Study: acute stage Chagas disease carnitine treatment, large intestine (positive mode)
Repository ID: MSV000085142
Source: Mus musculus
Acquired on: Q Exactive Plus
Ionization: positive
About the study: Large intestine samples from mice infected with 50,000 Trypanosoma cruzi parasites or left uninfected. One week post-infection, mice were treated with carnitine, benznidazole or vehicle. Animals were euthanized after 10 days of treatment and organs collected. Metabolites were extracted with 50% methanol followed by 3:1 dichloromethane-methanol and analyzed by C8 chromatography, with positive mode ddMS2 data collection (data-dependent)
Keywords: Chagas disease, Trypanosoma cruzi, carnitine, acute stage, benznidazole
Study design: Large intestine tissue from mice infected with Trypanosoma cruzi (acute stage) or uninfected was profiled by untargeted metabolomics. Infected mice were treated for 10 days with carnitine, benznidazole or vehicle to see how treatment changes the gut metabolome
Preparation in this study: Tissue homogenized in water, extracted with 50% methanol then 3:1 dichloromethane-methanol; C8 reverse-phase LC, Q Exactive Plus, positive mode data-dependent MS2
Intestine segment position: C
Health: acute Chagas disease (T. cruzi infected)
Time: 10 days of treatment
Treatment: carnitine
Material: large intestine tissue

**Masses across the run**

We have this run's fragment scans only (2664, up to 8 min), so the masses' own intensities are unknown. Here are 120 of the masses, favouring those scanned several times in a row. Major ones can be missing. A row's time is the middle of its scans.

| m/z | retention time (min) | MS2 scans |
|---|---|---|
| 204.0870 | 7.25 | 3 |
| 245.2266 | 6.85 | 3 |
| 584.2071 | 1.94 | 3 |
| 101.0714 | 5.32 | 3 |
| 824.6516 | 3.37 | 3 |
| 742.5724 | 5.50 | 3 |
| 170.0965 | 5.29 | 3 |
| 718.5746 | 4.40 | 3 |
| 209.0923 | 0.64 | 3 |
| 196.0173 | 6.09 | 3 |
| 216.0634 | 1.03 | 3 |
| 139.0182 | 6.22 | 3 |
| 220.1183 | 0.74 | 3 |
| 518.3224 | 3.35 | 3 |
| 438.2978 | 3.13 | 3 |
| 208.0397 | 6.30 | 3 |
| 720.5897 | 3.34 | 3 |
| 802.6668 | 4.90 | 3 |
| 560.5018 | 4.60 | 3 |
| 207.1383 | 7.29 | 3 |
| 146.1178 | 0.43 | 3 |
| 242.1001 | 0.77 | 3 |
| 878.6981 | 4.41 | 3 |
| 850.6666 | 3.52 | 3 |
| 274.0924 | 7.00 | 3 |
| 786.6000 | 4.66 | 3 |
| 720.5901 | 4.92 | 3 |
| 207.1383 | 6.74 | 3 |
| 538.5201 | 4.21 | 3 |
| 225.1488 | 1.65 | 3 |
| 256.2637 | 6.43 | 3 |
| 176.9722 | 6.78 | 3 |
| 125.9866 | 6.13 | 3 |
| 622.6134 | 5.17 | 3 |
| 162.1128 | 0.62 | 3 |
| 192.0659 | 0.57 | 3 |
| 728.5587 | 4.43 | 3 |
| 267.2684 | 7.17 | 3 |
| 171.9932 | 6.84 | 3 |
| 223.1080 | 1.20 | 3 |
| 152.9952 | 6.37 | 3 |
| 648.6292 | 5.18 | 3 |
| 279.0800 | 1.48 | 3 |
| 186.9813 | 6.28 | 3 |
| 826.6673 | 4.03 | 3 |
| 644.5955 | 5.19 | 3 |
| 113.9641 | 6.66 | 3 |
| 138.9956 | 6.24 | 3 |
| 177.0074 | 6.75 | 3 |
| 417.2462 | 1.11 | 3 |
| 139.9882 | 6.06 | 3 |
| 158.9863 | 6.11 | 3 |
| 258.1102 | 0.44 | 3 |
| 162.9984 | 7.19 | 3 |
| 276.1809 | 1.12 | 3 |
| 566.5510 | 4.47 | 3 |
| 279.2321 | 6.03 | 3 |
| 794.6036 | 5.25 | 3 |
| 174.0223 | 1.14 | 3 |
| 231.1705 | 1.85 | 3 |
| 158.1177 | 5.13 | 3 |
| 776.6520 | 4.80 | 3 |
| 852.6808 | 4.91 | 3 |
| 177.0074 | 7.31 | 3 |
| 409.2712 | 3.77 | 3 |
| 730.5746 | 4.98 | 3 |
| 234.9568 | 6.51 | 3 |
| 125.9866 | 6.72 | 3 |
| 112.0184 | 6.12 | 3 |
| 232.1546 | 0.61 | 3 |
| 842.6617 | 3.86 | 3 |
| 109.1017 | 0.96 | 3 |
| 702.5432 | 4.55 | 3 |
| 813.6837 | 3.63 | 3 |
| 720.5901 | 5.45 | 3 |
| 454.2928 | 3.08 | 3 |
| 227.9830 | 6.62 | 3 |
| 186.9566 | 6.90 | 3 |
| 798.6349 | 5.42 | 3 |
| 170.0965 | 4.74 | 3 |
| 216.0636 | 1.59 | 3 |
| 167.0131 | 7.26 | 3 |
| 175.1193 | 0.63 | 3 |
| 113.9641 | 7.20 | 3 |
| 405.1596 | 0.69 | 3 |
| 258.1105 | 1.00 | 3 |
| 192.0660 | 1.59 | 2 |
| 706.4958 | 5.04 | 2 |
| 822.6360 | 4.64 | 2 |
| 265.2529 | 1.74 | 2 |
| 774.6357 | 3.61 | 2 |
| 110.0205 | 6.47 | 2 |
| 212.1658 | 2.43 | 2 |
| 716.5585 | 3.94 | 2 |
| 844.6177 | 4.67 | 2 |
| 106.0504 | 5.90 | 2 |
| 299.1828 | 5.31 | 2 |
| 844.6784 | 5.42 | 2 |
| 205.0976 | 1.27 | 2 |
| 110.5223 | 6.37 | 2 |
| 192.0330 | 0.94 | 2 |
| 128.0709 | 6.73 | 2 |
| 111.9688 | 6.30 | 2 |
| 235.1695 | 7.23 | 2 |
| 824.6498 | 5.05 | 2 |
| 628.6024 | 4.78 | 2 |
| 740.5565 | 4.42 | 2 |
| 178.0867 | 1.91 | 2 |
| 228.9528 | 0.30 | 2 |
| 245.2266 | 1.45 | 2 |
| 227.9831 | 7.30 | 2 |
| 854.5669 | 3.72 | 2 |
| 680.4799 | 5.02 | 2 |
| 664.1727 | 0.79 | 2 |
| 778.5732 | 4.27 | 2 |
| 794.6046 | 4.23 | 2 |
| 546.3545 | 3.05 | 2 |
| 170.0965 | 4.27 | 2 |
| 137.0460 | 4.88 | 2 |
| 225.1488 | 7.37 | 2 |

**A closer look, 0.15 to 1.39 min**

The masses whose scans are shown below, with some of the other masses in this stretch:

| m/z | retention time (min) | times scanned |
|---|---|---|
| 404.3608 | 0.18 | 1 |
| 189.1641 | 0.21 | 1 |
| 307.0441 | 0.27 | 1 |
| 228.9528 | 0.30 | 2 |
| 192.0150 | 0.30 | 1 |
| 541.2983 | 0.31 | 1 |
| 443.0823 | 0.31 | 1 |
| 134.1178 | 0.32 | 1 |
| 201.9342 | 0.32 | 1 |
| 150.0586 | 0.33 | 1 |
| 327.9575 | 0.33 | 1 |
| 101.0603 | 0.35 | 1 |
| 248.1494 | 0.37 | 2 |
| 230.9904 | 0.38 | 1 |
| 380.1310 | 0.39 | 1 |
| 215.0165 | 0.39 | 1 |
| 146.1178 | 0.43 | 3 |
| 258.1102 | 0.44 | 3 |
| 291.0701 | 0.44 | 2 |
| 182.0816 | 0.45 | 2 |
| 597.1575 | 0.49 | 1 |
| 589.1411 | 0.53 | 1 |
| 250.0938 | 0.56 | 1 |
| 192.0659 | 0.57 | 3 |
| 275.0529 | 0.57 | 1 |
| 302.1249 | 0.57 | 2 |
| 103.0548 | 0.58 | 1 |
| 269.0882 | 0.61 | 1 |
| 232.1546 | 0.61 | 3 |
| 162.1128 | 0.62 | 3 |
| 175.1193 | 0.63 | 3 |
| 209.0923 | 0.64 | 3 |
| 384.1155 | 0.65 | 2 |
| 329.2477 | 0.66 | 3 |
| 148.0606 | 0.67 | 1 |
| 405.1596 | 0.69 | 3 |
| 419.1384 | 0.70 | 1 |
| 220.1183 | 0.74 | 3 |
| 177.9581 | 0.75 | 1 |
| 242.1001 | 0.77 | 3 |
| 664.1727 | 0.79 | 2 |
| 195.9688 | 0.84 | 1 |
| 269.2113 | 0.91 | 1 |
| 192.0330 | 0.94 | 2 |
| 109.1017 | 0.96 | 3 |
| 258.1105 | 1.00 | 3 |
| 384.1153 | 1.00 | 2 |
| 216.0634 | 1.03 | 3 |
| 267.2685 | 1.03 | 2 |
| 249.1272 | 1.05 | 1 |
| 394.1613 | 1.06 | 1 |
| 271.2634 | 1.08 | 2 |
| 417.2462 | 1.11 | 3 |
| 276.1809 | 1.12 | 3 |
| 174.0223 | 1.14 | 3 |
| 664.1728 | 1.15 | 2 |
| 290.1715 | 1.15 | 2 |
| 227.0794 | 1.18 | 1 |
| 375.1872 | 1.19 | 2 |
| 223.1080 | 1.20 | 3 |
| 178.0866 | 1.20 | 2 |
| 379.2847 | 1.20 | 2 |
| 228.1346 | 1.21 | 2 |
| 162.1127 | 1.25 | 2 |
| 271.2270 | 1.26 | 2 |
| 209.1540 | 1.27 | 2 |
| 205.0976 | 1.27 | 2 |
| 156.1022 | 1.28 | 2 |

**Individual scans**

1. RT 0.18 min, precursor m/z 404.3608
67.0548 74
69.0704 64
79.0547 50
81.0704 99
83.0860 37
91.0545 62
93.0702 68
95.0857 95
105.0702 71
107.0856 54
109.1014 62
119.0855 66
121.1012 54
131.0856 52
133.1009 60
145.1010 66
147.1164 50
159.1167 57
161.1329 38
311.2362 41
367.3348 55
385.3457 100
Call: Small ions: 161.1329 C12H17+, 159.1167 C12H15+, 147.1164 C11H15+, 145.1010 C11H13+, 133.1009 C10H13+, 131.0856 C10H11+, 121.1012 C9H13+, 119.0855 C9H11+, 109.1014 C8H13+, 107.0856 C8H11+, 105.0702 C8H9+, 95.0857 C7H11+, 93.0702 C7H9+, 91.0545 C7H7+, 83.0860 C6H11+, 81.0704 C6H9+, 79.0547 C6H7+, 69.0704 C5H9+, 67.0548 C5H7+. Commonly read as 91.0545 (benzyl or tropylium), though other structures fit.

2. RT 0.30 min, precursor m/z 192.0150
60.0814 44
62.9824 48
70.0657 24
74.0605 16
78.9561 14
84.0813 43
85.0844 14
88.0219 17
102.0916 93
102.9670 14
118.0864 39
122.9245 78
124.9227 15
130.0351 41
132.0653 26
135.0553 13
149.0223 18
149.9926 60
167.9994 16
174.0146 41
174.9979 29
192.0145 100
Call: Unknown.

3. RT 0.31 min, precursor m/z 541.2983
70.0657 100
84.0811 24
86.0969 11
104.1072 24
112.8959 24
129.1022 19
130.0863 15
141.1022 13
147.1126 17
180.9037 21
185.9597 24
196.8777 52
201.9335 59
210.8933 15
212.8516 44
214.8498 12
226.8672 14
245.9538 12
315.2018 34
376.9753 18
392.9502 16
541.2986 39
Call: Ion formula probably C24H41N6O8+. Much of the strong signal is not assigned to this ion.

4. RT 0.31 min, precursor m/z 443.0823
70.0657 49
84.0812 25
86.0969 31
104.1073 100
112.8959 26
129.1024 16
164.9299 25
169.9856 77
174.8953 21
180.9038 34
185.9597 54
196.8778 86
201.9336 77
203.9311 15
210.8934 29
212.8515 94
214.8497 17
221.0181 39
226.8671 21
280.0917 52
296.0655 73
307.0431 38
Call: Small ions: 104.1073 C5H14NO+, 86.0969 C5H12N+, 84.0812 C5H10N+, 70.0657 C4H8N+. Commonly read as 104.1073 (choline), 86.0969 (leucine or isoleucine immonium), 84.0812 (lysine or pipecolate immonium), though other structures fit.

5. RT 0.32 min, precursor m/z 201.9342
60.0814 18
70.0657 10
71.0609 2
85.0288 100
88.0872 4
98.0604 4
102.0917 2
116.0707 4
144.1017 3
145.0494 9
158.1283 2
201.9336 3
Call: Unassigned.

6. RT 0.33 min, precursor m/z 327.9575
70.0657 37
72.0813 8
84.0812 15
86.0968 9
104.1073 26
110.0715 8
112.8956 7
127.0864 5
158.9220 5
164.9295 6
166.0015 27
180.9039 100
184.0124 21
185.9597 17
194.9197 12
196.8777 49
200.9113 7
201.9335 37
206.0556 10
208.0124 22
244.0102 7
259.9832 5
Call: Small ions: 110.0715 C5H8N3+, 104.1073 C5H14NO+, 86.0968 C5H12N+, 84.0812 C5H10N+, 72.0813 C4H10N+, 70.0657 C4H8N+. Commonly read as 104.1073 (choline), 84.0812 (lysine or pipecolate immonium), 70.0657 (proline immonium), though other structures fit.

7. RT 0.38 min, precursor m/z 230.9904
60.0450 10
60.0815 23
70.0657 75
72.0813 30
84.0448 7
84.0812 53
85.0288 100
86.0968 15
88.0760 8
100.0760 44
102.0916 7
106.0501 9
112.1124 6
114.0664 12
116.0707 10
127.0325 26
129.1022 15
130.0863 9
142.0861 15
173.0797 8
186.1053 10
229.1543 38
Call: No annotation.

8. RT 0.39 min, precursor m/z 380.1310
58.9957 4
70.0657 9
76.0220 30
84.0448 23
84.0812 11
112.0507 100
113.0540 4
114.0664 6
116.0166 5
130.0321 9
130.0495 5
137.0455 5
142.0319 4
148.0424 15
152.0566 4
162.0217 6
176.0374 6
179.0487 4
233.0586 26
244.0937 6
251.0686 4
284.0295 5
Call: Candidate ion formulas, none certain: C14H26N3O5S2+ 0.15. Small ions: 130.0495 C5H8NO3+, 114.0664 C4H8N3O+, 112.0507 C4H6N3O+, 84.0812 C5H10N+, 84.0448 C4H6NO+, 70.0657 C4H8N+. Commonly read as 84.0448 (glutamate or glutamine fragment), though other structures fit.

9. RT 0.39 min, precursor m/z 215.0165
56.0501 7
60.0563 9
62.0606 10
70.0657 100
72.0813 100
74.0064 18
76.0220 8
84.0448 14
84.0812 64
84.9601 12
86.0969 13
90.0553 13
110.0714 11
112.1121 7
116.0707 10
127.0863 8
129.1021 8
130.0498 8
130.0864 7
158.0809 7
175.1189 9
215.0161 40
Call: No confident match or formula.

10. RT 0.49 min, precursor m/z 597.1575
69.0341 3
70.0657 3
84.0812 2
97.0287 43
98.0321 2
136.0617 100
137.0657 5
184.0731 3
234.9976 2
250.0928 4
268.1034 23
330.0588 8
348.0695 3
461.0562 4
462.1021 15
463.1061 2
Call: [M+H]+ of C20H25N10O10P; a weak lead is Nc1ncnc2c1ncn2C1OC(COP(=O)(O)OC2C(CO)OC(n3cnc4c(N)ncnc43)C2O)C(O)C1O or something close to it. (p = 0.52). Likely class: Purine nucleotides.
Fragment ions:
m/z 97.0287 C5H5O2+
Chance of each structure for C20H25N10O10P [M+H]+:
Nc1ncnc2c1ncn2C1OC(COP(=O)(O)OC2C(CO)OC(n3cnc4c(N)ncnc43)C2O)C(O)C1O (32%)
Nc1ncnc2c1ncn2C1OC(COP(=O)(O)OC2C(O)C(CO)OC2n2cnc3c(N)ncnc32)C(O)C1O (10%)
Nc1ncnc2c1ncn2C1OC(COP(=O)(O)OCC2OC(n3cnc4c(N)ncnc43)C(O)C2O)C(O)C1O (4%)
COC1OC(n2cnc3c(N)ncnc32)C(O)C1OP(=O)(O)OCC1OC(n2cnc3c(N)ncnc32)C(O)C1O (4%)
not listed (50%)

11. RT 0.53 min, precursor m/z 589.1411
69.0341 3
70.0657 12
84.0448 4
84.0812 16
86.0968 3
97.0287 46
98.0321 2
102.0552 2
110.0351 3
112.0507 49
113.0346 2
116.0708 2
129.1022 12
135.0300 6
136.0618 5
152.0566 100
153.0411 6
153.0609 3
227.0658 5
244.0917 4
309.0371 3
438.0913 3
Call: [M+H]+ of C19H25N8O12P; a weak lead is Nc1ccn(C2OC(COP(=O)(O)OC3C(CO)OC(n4cnc5c(=O)[nH]c(N)nc54)C3O)C(O)C2O)c(=O)n1 or something close to it. (p = 0.52). Likely class: Pyrimidine nucleotides.
Fragment ions:
m/z 70.0657 C4H8N+
m/z 84.0448 C4H6NO+
m/z 84.0812 C5H10N+
m/z 97.0287 C5H5O2+
m/z 112.0507 C4H6N3O+
m/z 129.1022 C6H13N2O+
m/z 136.0618 C5H6N5+
m/z 153.0411 C5H5N4O2+
Chance of each structure for C19H25N8O12P [M+H]+:
Nc1ccn(C2OC(COP(=O)(O)OC3C(CO)OC(n4cnc5c(=O)[nH]c(N)nc54)C3O)C(O)C2O)c(=O)n1 (16%)
Nc1ccn(C2OC(CO)C(OP(=O)(O)OCC3OC(n4cnc5c(=O)[nH]c(N)nc54)C(O)C3O)C2O)c(=O)n1 (6%)
N=c1ccn(C2OC(CO)C(O)C2OP(=O)(O)OCC2OC(n3cnc4c(O)nc(=N)[nH]c43)C(O)C2O)c(O)n1 (3%)
not listed (75%)

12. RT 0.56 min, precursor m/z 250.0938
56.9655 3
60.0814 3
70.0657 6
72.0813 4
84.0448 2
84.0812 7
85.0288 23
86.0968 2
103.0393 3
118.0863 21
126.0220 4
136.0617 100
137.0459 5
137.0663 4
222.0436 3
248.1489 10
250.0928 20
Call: Ion formula probably C9H16NO7+. May be an in-source fragment. (p = 0.83).
Fragment ions:
m/z 70.0657 C4H8N+
m/z 84.0812 C5H10N+
m/z 85.0288 C4H5O2+
m/z 118.0863 C5H12NO2+
m/z 136.0617 C4H10NO4+
m/z 250.0928 C9H16NO7+ (precursor)

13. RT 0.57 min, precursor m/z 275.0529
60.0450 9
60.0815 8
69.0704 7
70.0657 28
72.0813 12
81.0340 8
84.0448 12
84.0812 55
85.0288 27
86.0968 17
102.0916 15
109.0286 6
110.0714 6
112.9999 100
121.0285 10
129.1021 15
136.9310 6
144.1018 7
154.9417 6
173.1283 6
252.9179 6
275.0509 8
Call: Losses from the precursor: C6H10O5 to 112.9999. Small ions: 110.0714 C5H8N3+, 109.0286 C6H5O2+, 85.0288 C4H5O2+, 84.0812 C5H10N+, 84.0448 C4H6NO+, 81.0340 C5H5O+, 72.0813 C4H10N+, 70.0657 C4H8N+, 69.0704 C5H9+, 60.0815 C3H10N+, 60.0450 C2H6NO+. Commonly read as 85.0288 (the acylcarnitine marker), 84.0812 (lysine or pipecolate immonium), 70.0657 (proline immonium), though other structures fit.

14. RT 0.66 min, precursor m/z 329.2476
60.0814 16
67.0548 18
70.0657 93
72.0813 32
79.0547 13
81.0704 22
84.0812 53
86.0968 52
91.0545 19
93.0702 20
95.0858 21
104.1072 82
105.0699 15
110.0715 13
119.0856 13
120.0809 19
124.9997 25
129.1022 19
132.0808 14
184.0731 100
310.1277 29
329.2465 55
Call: Small ions: 120.0809 C8H10N+, 119.0856 C9H11+, 110.0715 C5H8N3+, 105.0699 C8H9+, 104.1072 C5H14NO+, 95.0858 C7H11+, 93.0702 C7H9+, 91.0545 C7H7+, 86.0968 C5H12N+, 84.0812 C5H10N+, 81.0704 C6H9+, 79.0547 C6H7+, 72.0813 C4H10N+, 70.0657 C4H8N+, 67.0548 C5H7+, 60.0814 C3H10N+. Commonly read as 120.0809 (phenylalanine immonium), 104.1072 (choline), 91.0545 (benzyl or tropylium), though other structures fit.

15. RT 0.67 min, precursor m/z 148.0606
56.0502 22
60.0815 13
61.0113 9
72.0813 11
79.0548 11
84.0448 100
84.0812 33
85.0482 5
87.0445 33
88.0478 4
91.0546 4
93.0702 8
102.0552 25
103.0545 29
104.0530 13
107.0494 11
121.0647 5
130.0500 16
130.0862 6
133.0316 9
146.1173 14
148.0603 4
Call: [M+H]+ of C5H9NO4; best candidate, uncertain: glutamic acid, NC(CCC(=O)O)C(=O)O. (p = 0.65). Likely class: Carboxylic acids and derivatives.
Fragment ions:
m/z 56.0502 C3H6N+ (loss of C2H4O4)
m/z 60.0815 C3H10N+ (loss of C2O4)
m/z 84.0448 C4H6NO+ (loss of CH2O2 + H2O)
m/z 87.0445 C4H7O2+ (loss of CH3NO2)
m/z 102.0552 C4H8NO2+ (loss of CH2O2)
m/z 130.0500 C5H8NO3+ (loss of H2O)
m/z 148.0603 C5H10NO4+ (precursor)
Chance of each structure for C5H9NO4 [M+H]+:
glutamic acid, NC(CCC(=O)O)C(=O)O (65%)
not listed (35%)

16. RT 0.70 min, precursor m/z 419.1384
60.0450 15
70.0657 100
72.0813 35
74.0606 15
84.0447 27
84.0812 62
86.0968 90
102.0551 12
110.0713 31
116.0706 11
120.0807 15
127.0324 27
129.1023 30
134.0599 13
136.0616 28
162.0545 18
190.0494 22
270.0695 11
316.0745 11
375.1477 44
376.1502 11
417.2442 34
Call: Candidate ion formulas, none certain: C19H23N4O5S+ 0.38. Losses from the precursor: CO2 to 375.1477. Small ions: 120.0807 C8H10N+, 116.0706 C5H10NO2+, 110.0713 C5H8N3+, 102.0551 C4H8NO2+, 86.0968 C5H12N+, 84.0812 C5H10N+, 84.0447 C4H6NO+, 74.0606 C3H8NO+, 72.0813 C4H10N+, 70.0657 C4H8N+, 60.0450 C2H6NO+. Commonly read as 120.0807 (phenylalanine immonium), 110.0713 (histidine immonium), 86.0968 (leucine or isoleucine immonium), though other structures fit.

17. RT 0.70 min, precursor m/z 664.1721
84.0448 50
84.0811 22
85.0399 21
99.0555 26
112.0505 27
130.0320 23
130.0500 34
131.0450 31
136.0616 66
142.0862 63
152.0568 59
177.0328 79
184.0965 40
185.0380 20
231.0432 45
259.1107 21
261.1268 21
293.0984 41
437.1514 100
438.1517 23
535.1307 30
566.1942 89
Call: Losses from the precursor: H3PO4 to 566.1942, C5H7NO3 to 535.1307. Small ions: 130.0500 C5H8NO3+, 112.0505 C4H6N3O+, 99.0555 C4H7N2O+, 85.0399 C3H5N2O+, 84.0811 C5H10N+, 84.0448 C4H6NO+. Commonly read as 84.0811 (lysine or pipecolate immonium), 84.0448 (glutamate or glutamine fragment), though other structures fit.

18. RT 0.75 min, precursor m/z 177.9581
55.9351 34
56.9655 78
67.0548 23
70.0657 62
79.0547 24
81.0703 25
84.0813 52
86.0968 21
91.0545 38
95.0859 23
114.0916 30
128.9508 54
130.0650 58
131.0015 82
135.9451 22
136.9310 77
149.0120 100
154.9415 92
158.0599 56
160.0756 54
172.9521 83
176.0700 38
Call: Not annotated.

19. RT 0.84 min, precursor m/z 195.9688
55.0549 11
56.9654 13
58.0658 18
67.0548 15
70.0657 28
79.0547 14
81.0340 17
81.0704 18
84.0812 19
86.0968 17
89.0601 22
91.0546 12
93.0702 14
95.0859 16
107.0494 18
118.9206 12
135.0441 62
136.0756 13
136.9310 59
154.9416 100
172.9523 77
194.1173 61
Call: Unassigned.

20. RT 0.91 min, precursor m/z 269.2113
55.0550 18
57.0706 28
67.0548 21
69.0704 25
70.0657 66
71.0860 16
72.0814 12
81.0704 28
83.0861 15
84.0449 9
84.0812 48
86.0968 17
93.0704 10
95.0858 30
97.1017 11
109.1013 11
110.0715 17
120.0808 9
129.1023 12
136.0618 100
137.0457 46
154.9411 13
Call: Small ions: 109.1013 C8H13+, 97.1017 C7H13+, 95.0858 C7H11+, 93.0704 C7H9+, 83.0861 C6H11+, 81.0704 C6H9+, 71.0860 C5H11+, 69.0704 C5H9+, 67.0548 C5H7+, 57.0706 C4H9+, 55.0550 C4H7+.

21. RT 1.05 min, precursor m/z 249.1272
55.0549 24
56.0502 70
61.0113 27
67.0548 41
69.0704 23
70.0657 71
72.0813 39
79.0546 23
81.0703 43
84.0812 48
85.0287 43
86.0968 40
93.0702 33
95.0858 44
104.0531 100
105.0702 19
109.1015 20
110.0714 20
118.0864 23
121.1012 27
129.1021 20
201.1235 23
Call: [M+H]+ of C10H20N2O3S; a weak lead is met-val, CSCCC(N)C(=O)NC(C(=O)O)C(C)C or something close to it. (p = 0.57). Likely class: Carboxylic acids and derivatives.
Fragment ions:
m/z 55.0549 C4H7+
m/z 56.0502 C3H6N+
m/z 61.0113 C2H5S+
m/z 67.0548 C5H7+
m/z 69.0704 C5H9+
m/z 70.0657 C4H8N+
m/z 72.0813 C4H10N+
m/z 79.0546 C6H7+
m/z 81.0703 C6H9+
m/z 84.0812 C5H10N+
m/z 85.0287 C4H5O2+
m/z 86.0968 C5H12N+
m/z 93.0702 C7H9+
m/z 95.0858 C7H11+
m/z 104.0531 C4H10NS+
m/z 105.0702 C8H9+
m/z 109.1015 C8H13+
m/z 118.0864 C5H12NO2+
m/z 121.1012 C9H13+
m/z 129.1021 C6H13N2O+
m/z 201.1235 C9H17N2O3+ (loss of CH4S)
Chance of each structure for C10H20N2O3S [M+H]+:
met-val, CSCCC(N)C(=O)NC(C(=O)O)C(C)C (30%)
not listed (70%)

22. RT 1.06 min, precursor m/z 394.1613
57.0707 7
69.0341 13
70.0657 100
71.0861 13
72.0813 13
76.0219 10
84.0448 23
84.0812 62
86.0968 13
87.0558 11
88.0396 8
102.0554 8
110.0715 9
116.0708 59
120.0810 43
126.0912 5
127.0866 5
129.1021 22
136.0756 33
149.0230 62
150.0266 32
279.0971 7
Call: [M+H]+ of C18H23N3O7; a weak lead is Tyr-Asp-Pro, NC(Cc1ccc(O)cc1)C(=O)NC(CC(=O)O)C(=O)N1CCCC1C(=O)O or something close to it. (p = 0.69). Likely class: Carboxylic acids and derivatives.
Fragment ions:
m/z 57.0707 C4H9+
m/z 69.0341 C4H5O+
m/z 70.0657 C4H8N+
m/z 71.0861 C5H11+
m/z 72.0813 C4H10N+
m/z 84.0448 C4H6NO+
m/z 84.0812 C5H10N+
m/z 86.0968 C5H12N+
m/z 87.0558 C3H7N2O+
m/z 88.0396 C3H6NO2+
m/z 102.0554 C4H8NO2+
m/z 110.0715 C5H8N3+
m/z 116.0708 C5H10NO2+
m/z 120.0810 C8H10N+
m/z 126.0912 C7H12NO+
m/z 127.0866 C6H11N2O+
m/z 129.1021 C6H13N2O+
m/z 136.0756 C8H10NO+
m/z 149.0230 C8H5O3+
m/z 279.0971 C13H15N2O5+

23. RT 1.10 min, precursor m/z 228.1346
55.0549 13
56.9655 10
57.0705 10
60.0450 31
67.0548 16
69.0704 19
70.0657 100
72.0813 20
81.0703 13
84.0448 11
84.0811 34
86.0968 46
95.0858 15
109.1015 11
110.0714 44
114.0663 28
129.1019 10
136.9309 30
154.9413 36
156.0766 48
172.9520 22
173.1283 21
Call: Ion formula probably C10H18N3O3+. This ion alone may not settle the call. (p = 0.89).
Fragment ions:
m/z 55.0549 C4H7+
m/z 57.0705 C4H9+
m/z 60.0450 C2H6NO+
m/z 67.0548 C5H7+
m/z 69.0704 C5H9+
m/z 70.0657 C4H8N+
m/z 72.0813 C4H10N+
m/z 81.0703 C6H9+
m/z 84.0448 C4H6NO+
m/z 84.0811 C5H10N+
m/z 86.0968 C5H12N+
m/z 95.0858 C7H11+
m/z 109.1015 C8H13+
m/z 110.0714 C5H8N3+
m/z 114.0663 C4H8N3O+
m/z 129.1019 C6H13N2O+ (loss of C4H5NO2)
m/z 156.0766 C6H10N3O2+ (loss of C4H8O)
m/z 173.1283 C8H17N2O2+ (loss of C2HNO)

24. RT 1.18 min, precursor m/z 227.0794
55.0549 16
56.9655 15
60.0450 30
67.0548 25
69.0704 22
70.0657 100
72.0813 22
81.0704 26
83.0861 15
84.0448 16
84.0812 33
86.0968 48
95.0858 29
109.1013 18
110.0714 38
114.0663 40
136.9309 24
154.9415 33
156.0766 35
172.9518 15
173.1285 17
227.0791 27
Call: [M+Na]+ of C11H12N2O2, probably Tryptophan, NC(Cc1c[nH]c2ccccc12)C(=O)O. (p = 0.77). Likely class: Indoles and derivatives. This ion alone may not settle the call.
Fragment ions:
m/z 55.0549 C4H7+
m/z 60.0450 C2H6NO+
m/z 67.0548 C5H7+
m/z 69.0704 C5H9+
m/z 70.0657 C4H8N+
m/z 81.0704 C6H9+
m/z 84.0448 C4H6NO+
m/z 84.0812 C5H10N+
m/z 95.0858 C7H11+
m/z 227.0791 C11H12N2NaO2+ (precursor)

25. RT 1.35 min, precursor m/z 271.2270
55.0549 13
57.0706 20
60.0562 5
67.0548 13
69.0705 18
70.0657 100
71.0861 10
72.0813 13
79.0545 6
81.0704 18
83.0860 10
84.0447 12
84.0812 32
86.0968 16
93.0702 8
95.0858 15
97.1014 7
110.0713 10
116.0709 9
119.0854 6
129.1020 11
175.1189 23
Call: Small ions: 97.1014 C7H13+, 95.0858 C7H11+, 83.0860 C6H11+, 81.0704 C6H9+, 71.0861 C5H11+, 70.0657 C4H8N+, 69.0705 C5H9+, 67.0548 C5H7+, 57.0706 C4H9+, 55.0549 C4H7+. Commonly read as 70.0657 (proline immonium), though other structures fit.

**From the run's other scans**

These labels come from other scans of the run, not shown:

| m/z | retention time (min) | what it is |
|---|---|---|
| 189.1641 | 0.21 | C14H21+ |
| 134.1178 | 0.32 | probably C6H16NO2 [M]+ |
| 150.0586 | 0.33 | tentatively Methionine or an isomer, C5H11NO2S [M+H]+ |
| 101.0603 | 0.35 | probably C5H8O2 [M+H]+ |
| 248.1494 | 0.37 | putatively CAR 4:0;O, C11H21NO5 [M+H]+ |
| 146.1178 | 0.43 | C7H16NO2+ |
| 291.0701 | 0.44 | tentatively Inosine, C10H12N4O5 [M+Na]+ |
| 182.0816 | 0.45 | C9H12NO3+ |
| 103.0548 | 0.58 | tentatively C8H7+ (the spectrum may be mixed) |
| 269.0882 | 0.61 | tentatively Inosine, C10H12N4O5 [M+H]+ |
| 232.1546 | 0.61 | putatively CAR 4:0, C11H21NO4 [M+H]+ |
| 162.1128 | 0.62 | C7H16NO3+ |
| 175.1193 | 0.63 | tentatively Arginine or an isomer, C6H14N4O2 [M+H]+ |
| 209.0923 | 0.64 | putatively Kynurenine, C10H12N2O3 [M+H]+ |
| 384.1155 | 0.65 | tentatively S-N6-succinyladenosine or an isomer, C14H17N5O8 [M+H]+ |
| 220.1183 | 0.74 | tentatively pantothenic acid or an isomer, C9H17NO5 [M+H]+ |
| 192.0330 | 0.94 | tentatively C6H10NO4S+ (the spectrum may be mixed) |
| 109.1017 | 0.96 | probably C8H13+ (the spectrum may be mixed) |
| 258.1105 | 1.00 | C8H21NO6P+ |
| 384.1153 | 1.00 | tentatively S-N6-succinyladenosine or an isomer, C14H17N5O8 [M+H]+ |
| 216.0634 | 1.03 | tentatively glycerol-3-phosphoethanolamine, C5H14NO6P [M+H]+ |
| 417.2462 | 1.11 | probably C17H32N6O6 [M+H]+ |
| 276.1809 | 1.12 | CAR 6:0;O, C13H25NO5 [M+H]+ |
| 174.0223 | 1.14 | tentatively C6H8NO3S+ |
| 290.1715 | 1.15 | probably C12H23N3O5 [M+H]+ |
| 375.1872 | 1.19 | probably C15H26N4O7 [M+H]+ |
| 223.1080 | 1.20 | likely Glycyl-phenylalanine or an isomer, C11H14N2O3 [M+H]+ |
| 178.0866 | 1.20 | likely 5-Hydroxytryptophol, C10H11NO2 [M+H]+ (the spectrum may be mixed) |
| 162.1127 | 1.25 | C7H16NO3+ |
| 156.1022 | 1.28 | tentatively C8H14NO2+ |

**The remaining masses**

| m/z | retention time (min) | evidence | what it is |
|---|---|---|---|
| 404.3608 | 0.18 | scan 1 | unknown |
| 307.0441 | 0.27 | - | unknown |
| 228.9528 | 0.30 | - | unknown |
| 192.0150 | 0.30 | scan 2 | unknown |
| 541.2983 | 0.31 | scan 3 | tentatively C24H41N6O8+ (the spectrum may be mixed) |
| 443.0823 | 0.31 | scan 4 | unknown |
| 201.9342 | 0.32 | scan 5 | unknown |
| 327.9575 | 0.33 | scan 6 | unknown |
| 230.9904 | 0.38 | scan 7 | unknown |
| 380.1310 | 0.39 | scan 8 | unknown |
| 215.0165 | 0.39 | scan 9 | unknown |
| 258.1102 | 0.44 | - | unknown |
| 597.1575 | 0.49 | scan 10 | tentatively Nc1ncnc2c1ncn2C1OC(COP(=O)(O)OC2C(CO)OC(n3cnc4c(N)ncnc43)C2O)C(O)C1O or an isomer, C20H25N10O10P [M+H]+ |
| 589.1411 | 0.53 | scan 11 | tentatively Nc1ccn(C2OC(COP(=O)(O)OC3C(CO)OC(n4cnc5c(=O)[nH]c(N)nc54)C3O)C(O)C2O)c(=O)n1 or an isomer, C19H25N8O12P [M+H]+ |
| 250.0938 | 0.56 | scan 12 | tentatively C9H16NO7+ |
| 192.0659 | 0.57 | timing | probably [M+H-NH3]+ of the molecule that gives 209.0923 (putatively Kynurenine) |
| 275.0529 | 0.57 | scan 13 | unknown |
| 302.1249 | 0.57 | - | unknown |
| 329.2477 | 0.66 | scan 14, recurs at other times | unknown (perhaps background, or a peak's tail) |
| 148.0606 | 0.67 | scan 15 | tentatively glutamic acid, C5H9NO4 [M+H]+ |
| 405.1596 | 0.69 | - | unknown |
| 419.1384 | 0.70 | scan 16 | unknown |
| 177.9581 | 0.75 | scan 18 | unknown |
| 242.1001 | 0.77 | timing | probably [M+Na]+ of the molecule that gives 220.1183 (tentatively pantothenic acid or an isomer) |
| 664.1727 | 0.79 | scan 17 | unknown |
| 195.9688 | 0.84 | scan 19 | unknown |
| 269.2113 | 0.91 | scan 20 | unknown |
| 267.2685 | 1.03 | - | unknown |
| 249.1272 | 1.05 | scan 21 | tentatively met-val or an isomer, C10H20N2O3S [M+H]+ |
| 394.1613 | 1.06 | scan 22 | tentatively Tyr-Asp-Pro or an isomer, C18H23N3O7 [M+H]+ |
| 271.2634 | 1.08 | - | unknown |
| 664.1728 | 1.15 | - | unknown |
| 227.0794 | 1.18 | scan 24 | likely Tryptophan, C11H12N2O2 [M+Na]+ |
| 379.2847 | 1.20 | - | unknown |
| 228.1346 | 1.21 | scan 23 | tentatively C10H18N3O3+ |
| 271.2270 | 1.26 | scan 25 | unknown |
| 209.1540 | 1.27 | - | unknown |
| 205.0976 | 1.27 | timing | probably [M+H]+ of the molecule that gives 227.0794 (likely Tryptophan) |

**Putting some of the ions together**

- At 0.64 min, 2 masses probably come from one molecule, putatively Kynurenine (C10H12N2O3): 209.0923 [M+H]+ and 192.0659 [M+H-NH3]+.
- At 0.74 min, 2 masses probably come from one molecule, tentatively pantothenic acid or an isomer (C9H17NO5): 220.1183 [M+H]+ and 242.1001 [M+Na]+.
- At 1.18 min, 2 masses probably come from one molecule, likely Tryptophan (C11H12N2O2): 227.0794 [M+Na]+ and 205.0976 [M+H]+.